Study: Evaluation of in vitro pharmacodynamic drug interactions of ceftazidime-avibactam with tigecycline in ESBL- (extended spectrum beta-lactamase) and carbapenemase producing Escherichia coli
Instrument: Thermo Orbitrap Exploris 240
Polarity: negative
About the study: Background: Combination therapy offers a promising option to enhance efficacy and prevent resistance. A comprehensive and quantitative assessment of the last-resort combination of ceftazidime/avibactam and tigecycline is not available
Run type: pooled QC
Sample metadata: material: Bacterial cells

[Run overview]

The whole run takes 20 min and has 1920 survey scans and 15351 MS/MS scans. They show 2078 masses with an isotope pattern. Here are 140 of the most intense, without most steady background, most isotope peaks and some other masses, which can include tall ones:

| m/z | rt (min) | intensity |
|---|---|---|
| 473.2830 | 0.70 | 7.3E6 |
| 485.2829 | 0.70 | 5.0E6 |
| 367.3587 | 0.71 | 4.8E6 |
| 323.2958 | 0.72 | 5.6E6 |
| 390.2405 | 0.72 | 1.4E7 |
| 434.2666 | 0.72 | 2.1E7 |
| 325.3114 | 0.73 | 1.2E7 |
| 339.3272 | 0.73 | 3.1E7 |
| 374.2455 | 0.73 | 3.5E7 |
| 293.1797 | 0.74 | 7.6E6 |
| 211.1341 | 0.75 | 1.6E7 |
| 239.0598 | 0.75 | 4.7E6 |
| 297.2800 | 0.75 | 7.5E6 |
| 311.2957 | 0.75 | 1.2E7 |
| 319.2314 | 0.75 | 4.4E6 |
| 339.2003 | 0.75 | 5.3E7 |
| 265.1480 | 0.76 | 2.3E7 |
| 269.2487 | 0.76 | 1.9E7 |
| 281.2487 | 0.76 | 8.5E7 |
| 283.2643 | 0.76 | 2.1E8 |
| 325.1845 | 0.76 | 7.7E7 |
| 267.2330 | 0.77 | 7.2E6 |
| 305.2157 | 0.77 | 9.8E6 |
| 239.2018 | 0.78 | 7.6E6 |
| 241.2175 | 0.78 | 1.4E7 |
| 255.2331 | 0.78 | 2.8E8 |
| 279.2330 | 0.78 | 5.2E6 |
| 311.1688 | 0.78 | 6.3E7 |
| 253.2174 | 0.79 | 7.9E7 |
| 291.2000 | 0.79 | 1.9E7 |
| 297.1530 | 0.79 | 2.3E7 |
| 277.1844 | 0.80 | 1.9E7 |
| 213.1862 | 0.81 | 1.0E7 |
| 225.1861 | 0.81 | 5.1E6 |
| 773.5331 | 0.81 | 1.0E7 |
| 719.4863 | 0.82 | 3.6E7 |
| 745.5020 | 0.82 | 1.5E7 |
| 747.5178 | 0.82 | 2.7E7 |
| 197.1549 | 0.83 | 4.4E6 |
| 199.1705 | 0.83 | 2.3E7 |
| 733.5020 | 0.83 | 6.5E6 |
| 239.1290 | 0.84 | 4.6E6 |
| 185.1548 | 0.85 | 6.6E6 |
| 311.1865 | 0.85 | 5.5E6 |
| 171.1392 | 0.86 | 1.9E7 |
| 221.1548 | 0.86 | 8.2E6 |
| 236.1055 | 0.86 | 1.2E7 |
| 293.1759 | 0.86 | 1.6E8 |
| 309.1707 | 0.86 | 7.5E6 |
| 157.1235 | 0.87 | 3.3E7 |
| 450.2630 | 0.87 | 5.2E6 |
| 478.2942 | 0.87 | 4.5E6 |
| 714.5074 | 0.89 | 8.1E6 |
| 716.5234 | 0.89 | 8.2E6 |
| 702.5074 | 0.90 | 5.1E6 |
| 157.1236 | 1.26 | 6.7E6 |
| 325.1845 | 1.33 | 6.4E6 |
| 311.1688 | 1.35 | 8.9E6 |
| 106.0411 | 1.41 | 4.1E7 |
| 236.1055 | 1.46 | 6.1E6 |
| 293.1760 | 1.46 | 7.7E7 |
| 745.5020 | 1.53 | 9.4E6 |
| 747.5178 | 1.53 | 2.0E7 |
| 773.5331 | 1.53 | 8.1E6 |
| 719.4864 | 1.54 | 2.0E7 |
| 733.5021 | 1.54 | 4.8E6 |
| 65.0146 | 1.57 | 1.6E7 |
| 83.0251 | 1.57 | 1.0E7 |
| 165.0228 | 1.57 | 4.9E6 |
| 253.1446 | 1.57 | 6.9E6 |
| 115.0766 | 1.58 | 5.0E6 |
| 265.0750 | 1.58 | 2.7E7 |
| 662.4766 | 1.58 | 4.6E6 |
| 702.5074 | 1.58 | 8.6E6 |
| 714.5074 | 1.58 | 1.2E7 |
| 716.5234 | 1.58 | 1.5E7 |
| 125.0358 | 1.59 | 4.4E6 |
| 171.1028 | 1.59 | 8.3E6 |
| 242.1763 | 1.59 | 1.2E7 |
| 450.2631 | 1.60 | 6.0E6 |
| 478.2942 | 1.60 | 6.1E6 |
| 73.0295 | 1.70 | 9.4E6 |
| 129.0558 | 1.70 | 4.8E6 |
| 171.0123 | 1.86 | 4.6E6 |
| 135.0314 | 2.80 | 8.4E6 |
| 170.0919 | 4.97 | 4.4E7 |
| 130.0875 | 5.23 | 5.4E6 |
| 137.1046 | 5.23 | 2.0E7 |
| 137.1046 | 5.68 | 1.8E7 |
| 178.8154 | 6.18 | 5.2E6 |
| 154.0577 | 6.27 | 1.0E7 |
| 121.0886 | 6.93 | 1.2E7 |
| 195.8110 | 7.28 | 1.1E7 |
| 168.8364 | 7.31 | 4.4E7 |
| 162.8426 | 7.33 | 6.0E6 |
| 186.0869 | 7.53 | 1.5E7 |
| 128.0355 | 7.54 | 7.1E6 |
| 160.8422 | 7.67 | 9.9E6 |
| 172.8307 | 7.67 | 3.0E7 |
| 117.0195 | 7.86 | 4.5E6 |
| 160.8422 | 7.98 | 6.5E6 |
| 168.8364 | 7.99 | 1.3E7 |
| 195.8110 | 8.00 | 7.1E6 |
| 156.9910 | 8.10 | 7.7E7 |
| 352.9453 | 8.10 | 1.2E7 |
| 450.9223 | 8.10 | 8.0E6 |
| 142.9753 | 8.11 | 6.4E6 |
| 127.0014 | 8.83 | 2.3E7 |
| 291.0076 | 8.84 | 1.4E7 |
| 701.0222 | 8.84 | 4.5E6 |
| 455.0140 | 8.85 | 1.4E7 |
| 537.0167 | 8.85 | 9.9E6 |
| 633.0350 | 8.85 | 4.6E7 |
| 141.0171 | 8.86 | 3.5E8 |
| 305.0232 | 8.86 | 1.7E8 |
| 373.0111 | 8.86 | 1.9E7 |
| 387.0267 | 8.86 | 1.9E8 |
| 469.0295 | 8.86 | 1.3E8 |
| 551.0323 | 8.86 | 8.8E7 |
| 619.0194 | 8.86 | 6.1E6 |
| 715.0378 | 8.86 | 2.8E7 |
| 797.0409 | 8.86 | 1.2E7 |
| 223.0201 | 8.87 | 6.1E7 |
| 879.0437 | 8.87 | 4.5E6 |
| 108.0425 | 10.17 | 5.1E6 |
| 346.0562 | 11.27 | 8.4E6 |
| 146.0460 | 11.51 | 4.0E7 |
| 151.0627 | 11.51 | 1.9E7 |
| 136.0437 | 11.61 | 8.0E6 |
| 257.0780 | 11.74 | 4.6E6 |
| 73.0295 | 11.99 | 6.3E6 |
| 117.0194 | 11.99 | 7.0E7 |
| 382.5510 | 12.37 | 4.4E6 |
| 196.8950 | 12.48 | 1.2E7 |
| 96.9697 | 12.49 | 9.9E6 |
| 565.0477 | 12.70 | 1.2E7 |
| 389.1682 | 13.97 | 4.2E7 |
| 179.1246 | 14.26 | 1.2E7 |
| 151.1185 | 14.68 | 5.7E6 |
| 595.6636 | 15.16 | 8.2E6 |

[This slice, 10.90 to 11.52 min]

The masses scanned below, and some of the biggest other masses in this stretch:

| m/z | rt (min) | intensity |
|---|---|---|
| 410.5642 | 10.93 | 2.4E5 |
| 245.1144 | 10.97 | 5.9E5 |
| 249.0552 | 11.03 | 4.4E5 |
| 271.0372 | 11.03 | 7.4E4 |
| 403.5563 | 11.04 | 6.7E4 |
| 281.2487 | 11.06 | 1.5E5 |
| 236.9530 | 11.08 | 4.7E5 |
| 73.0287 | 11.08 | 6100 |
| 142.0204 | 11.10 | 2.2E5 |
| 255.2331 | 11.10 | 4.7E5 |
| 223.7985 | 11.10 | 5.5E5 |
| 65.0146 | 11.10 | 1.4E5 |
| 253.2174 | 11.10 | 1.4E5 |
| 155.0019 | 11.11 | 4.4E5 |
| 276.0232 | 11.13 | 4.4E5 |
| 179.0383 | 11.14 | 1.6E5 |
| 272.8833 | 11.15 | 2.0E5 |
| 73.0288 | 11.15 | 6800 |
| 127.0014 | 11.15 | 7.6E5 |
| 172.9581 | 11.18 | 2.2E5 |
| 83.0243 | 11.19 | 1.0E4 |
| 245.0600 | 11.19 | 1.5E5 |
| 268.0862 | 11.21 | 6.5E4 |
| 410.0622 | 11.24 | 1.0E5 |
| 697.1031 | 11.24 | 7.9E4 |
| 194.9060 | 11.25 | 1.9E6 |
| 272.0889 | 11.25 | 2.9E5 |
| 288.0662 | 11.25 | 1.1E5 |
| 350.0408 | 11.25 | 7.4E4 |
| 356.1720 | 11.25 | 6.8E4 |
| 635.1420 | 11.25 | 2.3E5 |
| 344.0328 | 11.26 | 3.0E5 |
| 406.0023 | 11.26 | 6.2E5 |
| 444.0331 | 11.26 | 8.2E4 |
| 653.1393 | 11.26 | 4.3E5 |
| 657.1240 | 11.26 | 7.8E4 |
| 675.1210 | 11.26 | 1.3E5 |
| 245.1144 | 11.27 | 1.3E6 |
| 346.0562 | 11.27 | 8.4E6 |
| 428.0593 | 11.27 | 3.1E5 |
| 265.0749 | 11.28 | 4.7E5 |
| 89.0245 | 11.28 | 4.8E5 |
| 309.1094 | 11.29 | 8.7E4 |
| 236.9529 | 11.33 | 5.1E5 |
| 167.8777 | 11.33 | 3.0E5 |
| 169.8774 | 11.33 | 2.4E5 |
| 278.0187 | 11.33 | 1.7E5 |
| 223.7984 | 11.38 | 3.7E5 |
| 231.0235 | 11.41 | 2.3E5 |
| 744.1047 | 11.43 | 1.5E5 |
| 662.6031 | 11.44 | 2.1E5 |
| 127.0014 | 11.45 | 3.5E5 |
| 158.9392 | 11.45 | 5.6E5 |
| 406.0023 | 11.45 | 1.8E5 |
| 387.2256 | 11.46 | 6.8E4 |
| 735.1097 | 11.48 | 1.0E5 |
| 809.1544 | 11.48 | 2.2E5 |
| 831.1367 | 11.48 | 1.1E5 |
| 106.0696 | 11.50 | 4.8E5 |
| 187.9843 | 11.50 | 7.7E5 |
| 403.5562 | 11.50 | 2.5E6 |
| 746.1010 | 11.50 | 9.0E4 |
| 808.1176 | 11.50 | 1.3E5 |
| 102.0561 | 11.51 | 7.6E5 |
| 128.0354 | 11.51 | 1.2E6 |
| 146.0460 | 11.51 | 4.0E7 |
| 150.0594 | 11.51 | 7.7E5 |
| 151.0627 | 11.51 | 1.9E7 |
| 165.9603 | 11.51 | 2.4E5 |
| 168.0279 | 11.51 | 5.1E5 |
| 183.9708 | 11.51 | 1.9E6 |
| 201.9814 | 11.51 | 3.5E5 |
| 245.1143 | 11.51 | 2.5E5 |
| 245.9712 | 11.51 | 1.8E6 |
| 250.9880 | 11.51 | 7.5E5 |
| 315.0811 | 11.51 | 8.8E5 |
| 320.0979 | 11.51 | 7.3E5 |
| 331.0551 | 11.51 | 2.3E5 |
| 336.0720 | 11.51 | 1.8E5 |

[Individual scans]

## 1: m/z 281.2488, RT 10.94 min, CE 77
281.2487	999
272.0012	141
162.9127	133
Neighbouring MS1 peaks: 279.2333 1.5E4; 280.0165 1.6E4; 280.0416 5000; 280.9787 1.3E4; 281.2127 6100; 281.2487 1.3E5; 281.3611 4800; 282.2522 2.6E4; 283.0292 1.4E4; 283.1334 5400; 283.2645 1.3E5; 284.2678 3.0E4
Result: The ion is C18H33O2-. A better scan would help confirm this.

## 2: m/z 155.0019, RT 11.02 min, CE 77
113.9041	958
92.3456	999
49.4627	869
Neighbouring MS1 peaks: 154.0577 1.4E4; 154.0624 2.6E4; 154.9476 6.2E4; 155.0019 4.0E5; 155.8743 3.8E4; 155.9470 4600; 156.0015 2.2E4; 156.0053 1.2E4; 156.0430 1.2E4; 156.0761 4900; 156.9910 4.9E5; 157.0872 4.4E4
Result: Best ion formula, uncertain: C3H7O5S-. A better scan would help confirm this.

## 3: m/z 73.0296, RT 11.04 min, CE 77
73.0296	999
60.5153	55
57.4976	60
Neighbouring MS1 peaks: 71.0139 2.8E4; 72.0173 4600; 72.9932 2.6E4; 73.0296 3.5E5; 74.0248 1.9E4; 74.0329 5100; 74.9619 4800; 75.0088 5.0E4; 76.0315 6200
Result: The ion is C3H5O2-. A better scan would help confirm this.

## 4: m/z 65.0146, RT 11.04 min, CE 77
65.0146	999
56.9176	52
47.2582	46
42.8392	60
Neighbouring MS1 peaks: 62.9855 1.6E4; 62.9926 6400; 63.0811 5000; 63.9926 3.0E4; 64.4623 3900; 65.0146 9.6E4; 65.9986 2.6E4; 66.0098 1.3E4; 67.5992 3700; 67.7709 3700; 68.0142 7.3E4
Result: The ion is C3HN2-. A better scan would help confirm this.

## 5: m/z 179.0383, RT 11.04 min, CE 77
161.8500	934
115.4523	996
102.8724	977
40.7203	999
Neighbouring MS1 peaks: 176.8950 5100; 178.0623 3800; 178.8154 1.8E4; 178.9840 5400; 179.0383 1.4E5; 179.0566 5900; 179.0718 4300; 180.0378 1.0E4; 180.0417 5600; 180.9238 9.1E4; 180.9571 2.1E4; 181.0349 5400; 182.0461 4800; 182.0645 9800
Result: Best ion formula, uncertain: C6H11O4S-. This ion alone may not settle the call. Much of the strong signal is not assigned to this ion.

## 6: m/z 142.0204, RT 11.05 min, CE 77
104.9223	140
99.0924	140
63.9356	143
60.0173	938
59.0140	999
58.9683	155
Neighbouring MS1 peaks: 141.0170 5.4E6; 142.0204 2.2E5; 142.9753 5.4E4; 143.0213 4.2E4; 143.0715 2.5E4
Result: No confident formula. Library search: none.

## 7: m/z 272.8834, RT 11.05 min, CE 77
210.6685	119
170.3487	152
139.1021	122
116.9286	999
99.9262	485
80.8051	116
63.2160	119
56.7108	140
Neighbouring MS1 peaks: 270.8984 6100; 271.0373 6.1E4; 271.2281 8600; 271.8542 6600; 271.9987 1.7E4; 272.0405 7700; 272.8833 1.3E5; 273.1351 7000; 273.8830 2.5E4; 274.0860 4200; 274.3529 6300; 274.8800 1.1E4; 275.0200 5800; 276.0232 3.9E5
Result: Reads as inorganic or metal-containing ion. A better scan would help confirm this.

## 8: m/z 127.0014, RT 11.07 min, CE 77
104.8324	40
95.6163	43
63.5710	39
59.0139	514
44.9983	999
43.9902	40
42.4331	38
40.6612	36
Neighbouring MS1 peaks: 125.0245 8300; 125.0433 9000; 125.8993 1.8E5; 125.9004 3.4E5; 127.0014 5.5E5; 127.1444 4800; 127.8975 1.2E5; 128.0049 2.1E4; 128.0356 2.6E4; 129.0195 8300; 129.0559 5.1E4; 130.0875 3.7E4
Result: Probably not a sample metabolite as such: salt cluster ion, C3H4O4Na-. A better scan would help confirm this.

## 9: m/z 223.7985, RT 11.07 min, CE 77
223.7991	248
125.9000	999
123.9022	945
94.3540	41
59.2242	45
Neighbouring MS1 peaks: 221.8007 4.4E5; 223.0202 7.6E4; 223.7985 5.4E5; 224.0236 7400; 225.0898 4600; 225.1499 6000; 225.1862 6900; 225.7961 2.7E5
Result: Reads as inorganic or metal-containing ion. A better scan would help confirm this.

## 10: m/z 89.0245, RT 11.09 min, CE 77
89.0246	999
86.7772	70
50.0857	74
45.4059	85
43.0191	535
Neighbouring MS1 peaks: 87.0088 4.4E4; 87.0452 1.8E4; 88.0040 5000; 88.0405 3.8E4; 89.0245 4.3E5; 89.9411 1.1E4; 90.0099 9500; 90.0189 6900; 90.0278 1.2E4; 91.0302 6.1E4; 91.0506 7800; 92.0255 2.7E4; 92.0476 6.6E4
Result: The ion is C3H5O3-. A better scan would help confirm this.
Annotated peaks:
- 43.0191: C2H3O- loss of CH2O2
- 89.0246: C3H5O3- (precursor)

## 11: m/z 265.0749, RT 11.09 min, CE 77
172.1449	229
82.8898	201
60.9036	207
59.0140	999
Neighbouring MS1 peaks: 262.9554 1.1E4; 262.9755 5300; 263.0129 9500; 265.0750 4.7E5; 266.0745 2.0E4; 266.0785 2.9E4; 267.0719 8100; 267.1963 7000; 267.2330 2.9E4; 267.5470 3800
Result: The ion is C10H17O6S-. A better scan would help confirm this.
Annotated peaks:
- 59.0140: C2H3O2-

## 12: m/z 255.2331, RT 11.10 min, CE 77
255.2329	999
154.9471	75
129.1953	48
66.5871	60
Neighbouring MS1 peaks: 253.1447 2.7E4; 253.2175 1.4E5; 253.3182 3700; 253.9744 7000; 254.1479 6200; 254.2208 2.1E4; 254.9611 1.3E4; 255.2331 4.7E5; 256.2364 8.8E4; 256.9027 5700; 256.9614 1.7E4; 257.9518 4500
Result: The ion is C16H31O2-. A better scan would help confirm this.

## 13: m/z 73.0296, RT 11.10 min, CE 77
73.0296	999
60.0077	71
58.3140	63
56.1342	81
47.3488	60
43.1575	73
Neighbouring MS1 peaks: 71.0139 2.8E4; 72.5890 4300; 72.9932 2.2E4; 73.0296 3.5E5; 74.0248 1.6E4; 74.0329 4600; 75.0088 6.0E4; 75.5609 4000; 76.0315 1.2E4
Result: The ion is C3H5O2-. A better scan would help confirm this.

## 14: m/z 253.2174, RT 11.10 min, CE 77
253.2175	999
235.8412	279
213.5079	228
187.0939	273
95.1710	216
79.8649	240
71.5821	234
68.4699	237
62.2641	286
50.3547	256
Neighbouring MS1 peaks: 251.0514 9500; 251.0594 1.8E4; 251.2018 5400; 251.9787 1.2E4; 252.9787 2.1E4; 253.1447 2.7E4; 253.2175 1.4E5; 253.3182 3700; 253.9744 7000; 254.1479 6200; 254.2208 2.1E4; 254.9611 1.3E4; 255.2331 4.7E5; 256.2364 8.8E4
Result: The ion is C16H29O2-. A better scan would help confirm this. Much of the strong signal is not assigned to this ion.

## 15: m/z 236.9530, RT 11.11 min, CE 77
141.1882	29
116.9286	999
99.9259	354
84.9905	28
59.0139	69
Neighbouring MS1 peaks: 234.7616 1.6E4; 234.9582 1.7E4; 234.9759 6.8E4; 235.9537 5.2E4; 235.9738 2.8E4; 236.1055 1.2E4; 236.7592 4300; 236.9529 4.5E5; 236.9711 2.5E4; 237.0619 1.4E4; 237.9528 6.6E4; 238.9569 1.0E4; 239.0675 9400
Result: Reads as inorganic or metal-containing ion. A better scan would help confirm this.

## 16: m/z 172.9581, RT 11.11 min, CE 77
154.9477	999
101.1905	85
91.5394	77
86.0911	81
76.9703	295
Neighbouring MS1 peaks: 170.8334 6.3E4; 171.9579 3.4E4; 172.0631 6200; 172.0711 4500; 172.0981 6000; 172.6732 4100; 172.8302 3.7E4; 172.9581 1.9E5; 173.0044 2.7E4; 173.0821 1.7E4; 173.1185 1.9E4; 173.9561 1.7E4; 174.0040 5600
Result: Best ion formula, uncertain: C2H5O5S2-. A better scan would help confirm this.
Annotated peaks:
- 76.9703: CHO2S- loss of CH4O3S
- 154.9477: C2H3O4S2- loss of H2O

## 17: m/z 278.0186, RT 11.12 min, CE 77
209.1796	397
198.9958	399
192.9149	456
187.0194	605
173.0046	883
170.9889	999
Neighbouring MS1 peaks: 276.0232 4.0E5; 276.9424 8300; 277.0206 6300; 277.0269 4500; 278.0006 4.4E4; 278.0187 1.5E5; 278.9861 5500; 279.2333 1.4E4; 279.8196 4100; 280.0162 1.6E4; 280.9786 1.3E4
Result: Probably not a sample metabolite as such: calcium adduct ion, CaC16H11Cl-.

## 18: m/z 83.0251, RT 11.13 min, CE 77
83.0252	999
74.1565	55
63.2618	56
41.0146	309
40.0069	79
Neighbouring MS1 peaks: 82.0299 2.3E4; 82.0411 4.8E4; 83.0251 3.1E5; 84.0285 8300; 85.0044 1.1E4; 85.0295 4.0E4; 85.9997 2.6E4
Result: Likely formula C3H4N2O ([M-H]-, ion C3H3N2O-).
Candidates for C3H4N2O [M-H]-, with the chance of each:
- N-cyanoacetamide, CC(=O)NC#N 0.45
- not listed 0.55

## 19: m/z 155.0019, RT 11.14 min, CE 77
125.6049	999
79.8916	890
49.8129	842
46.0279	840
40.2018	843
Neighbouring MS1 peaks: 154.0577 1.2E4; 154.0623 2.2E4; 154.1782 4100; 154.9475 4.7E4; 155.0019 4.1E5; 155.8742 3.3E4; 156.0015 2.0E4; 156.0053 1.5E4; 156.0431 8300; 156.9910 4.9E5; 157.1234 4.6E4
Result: Best ion formula, uncertain: C3H7O5S-. A better scan would help confirm this. Much of the strong signal is not assigned to this ion.

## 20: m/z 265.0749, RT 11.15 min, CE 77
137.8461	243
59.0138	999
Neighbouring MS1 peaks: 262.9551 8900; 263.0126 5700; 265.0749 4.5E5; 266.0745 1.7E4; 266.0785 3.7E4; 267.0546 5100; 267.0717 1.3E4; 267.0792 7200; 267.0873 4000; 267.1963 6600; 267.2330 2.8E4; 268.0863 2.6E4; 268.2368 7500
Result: The ion is C10H17O6S-. A better scan would help confirm this.
Annotated peaks:
- 59.0138: C2H3O2-

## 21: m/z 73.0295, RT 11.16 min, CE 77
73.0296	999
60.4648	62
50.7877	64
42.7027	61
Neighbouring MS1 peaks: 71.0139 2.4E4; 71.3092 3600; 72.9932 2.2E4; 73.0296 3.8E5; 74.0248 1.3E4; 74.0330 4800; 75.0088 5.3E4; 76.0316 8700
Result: Best ion formula, uncertain: C3H5O2-. A better scan would help confirm this.

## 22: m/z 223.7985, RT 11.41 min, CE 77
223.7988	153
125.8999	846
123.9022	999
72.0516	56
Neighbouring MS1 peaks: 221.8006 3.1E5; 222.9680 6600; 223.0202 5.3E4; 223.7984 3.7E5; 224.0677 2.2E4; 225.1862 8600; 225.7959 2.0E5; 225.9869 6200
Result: Reads as inorganic or metal-containing ion. A better scan would help confirm this.

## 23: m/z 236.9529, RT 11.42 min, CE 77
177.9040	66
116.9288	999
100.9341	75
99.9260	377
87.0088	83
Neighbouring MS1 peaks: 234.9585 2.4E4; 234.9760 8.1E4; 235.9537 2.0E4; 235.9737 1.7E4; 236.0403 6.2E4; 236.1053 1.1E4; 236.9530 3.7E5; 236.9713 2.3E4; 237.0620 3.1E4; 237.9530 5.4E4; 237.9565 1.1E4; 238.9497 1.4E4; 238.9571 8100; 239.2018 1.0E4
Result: Probably not a sample metabolite as such: iron adduct ion, FeC5H9O5S-.

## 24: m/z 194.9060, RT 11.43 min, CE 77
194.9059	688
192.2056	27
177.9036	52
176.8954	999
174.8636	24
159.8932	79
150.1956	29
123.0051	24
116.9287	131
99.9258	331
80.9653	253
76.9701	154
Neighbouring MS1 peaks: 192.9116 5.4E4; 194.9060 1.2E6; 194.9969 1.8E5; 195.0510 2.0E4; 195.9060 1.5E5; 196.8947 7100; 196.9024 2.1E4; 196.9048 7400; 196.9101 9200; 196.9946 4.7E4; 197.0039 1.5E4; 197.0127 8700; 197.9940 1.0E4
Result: Reads as inorganic or metal-containing ion.

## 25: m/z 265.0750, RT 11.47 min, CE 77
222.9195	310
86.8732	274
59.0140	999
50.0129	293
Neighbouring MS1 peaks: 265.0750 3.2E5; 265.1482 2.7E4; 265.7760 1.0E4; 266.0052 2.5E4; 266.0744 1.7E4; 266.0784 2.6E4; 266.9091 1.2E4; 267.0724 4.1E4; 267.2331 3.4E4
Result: Best ion formula, uncertain: C10H17O6S-. A better scan would help confirm this.
Annotated peaks:
- 59.0140: C2H3O2-

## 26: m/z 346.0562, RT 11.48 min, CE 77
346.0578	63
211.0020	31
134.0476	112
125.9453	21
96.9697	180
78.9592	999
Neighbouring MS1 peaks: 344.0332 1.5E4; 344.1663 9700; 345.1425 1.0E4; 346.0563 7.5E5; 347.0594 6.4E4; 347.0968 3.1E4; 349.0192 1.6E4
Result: [M-H]- of C10H14N5O7P, probably adenosine 5'-monophosphate, Nc1ncnc2c1ncn2C1OC(COP(=O)(O)O)C(O)C1O.
Candidates for C10H14N5O7P [M-H]-, with the chance of each:
- adenosine 5'-monophosphate, Nc1ncnc2c1ncn2C1OC(COP(=O)(O)O)C(O)C1O 0.86
- not listed 0.14
Annotated peaks:
- 78.9592: O3P- metaphosphate
- 96.9697: H2O4P- dihydrogen phosphate
- 134.0476: C5H4N5- deprotonated adenine
- 346.0578: C10H13N5O7P- (precursor)

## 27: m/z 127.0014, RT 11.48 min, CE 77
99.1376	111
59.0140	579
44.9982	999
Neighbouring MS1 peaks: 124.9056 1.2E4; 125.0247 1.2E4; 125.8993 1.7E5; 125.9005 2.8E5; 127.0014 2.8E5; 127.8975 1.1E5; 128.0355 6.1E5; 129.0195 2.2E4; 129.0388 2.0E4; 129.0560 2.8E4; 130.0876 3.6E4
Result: Probably not a sample metabolite as such: salt cluster ion, C3H4O4Na-. A better scan would help confirm this.

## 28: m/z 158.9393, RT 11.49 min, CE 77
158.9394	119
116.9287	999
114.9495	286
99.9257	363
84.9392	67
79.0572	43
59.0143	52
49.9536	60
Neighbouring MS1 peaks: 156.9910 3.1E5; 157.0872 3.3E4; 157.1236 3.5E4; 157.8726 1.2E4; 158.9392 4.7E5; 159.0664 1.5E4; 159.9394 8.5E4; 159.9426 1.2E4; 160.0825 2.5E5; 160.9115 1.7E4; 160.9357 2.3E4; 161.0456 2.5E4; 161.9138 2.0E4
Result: Reads as inorganic or metal-containing ion.

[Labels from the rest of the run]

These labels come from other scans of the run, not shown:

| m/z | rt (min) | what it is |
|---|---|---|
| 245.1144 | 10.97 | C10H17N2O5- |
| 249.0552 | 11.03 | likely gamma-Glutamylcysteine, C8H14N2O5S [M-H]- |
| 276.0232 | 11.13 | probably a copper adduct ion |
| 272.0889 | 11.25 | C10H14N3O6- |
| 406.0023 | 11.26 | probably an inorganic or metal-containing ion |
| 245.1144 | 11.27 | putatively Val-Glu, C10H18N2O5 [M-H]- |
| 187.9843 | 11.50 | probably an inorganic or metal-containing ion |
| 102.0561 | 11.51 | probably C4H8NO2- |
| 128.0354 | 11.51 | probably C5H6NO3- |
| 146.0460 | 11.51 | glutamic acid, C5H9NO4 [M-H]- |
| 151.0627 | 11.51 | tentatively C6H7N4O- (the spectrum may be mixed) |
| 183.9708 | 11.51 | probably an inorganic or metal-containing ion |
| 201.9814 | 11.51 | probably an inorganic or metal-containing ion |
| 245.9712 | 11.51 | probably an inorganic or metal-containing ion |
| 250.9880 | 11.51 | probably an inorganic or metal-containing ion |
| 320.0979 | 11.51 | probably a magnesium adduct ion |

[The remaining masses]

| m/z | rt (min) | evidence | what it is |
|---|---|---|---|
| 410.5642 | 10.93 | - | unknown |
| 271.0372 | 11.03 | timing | probably [M+Na-2H]- of the molecule that gives 249.0552 (likely gamma-Glutamylcysteine) |
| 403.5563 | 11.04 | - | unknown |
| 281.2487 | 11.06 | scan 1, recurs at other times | probably C18H33O2- (perhaps background, or a peak's tail) |
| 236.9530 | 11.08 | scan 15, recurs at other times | probably an inorganic or metal-containing ion (perhaps background, or a peak's tail) |
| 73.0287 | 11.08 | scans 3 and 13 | probably C3H5O2- |
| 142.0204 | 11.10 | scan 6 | unknown |
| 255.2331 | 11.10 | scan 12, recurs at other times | probably C16H31O2- (perhaps background, or a peak's tail) |
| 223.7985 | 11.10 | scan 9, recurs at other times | probably an inorganic or metal-containing ion (perhaps background, or a peak's tail) |
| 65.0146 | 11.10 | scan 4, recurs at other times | probably C3HN2- (perhaps background, or a peak's tail) |
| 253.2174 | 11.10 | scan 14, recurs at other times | probably C16H29O2- (the spectrum may be mixed) (perhaps background, or a peak's tail) |
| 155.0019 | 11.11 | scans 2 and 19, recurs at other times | tentatively C3H7O5S- (perhaps background, or a peak's tail) |
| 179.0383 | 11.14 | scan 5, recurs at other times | tentatively C6H11O4S- (the spectrum may be mixed) (perhaps background, or a peak's tail) |
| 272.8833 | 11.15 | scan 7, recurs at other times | probably an inorganic or metal-containing ion (perhaps background, or a peak's tail) |
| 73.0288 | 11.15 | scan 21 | tentatively C3H5O2- |
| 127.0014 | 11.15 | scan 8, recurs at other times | probably a salt cluster ion (perhaps background, or a peak's tail) |
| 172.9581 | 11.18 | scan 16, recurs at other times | tentatively C2H5O5S2- (perhaps background, or a peak's tail) |
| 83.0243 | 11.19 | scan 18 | probably C3H4N2O [M-H]- |
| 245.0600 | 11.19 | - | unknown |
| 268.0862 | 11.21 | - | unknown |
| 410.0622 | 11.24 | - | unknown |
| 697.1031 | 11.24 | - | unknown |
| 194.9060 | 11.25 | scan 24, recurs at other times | probably an inorganic or metal-containing ion (perhaps background, or a peak's tail) |
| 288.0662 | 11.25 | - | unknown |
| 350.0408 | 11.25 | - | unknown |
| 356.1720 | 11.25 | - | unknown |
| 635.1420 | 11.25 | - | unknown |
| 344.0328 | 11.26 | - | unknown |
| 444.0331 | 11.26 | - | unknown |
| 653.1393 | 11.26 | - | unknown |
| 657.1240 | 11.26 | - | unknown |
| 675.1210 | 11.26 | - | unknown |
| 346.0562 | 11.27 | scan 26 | likely adenosine 5'-monophosphate, C10H14N5O7P [M-H]- |
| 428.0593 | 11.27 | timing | probably [M-H+CH3COONa]- of the molecule that gives 346.0562 (likely adenosine 5'-monophosphate) |
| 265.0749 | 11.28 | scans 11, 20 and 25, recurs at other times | probably C10H17O6S- (perhaps background, or a peak's tail) |
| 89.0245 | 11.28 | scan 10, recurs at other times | probably C3H5O3- (perhaps background, or a peak's tail) |
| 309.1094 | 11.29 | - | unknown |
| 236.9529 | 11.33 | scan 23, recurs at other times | probably an iron adduct ion (perhaps background, or a peak's tail) |
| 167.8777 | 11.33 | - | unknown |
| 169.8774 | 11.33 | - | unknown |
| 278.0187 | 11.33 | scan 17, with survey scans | probably an isotope peak of 276.0232 |
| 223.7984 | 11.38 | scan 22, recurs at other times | probably an inorganic or metal-containing ion (perhaps background, or a peak's tail) |
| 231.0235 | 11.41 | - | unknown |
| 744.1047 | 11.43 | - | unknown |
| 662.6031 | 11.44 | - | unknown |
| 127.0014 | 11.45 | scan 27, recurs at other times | probably a salt cluster ion (perhaps background, or a peak's tail) |
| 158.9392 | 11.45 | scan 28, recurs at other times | probably an inorganic or metal-containing ion (perhaps background, or a peak's tail) |
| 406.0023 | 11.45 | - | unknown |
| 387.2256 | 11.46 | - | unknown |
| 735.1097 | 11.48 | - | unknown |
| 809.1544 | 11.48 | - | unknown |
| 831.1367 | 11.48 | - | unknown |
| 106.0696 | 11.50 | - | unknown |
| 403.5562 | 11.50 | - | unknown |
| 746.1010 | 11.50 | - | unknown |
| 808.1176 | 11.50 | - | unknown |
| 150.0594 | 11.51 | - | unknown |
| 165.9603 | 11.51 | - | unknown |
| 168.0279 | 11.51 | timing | probably [M+Na-2H]- of the molecule that gives 146.0460 (glutamic acid) |
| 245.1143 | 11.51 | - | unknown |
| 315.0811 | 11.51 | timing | probably [2M+Na-2H]- of the molecule that gives 146.0460 (glutamic acid) |
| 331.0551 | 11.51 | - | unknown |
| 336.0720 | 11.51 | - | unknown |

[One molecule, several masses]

- At 11.03 min, 2 masses probably come from one molecule, likely gamma-Glutamylcysteine (C8H14N2O5S): 249.0552 [M-H]- and 271.0372 [M+Na-2H]-.
- At 11.27 min, 2 masses probably come from one molecule, likely adenosine 5'-monophosphate (C10H14N5O7P): 346.0562 [M-H]- and 428.0593 [M-H+CH3COONa]-.
- At 11.51 min, 3 masses probably come from one molecule, glutamic acid (C5H9NO4): 146.0460 [M-H]-, 168.0279 [M+Na-2H]- and 315.0811 [2M+Na-2H]-.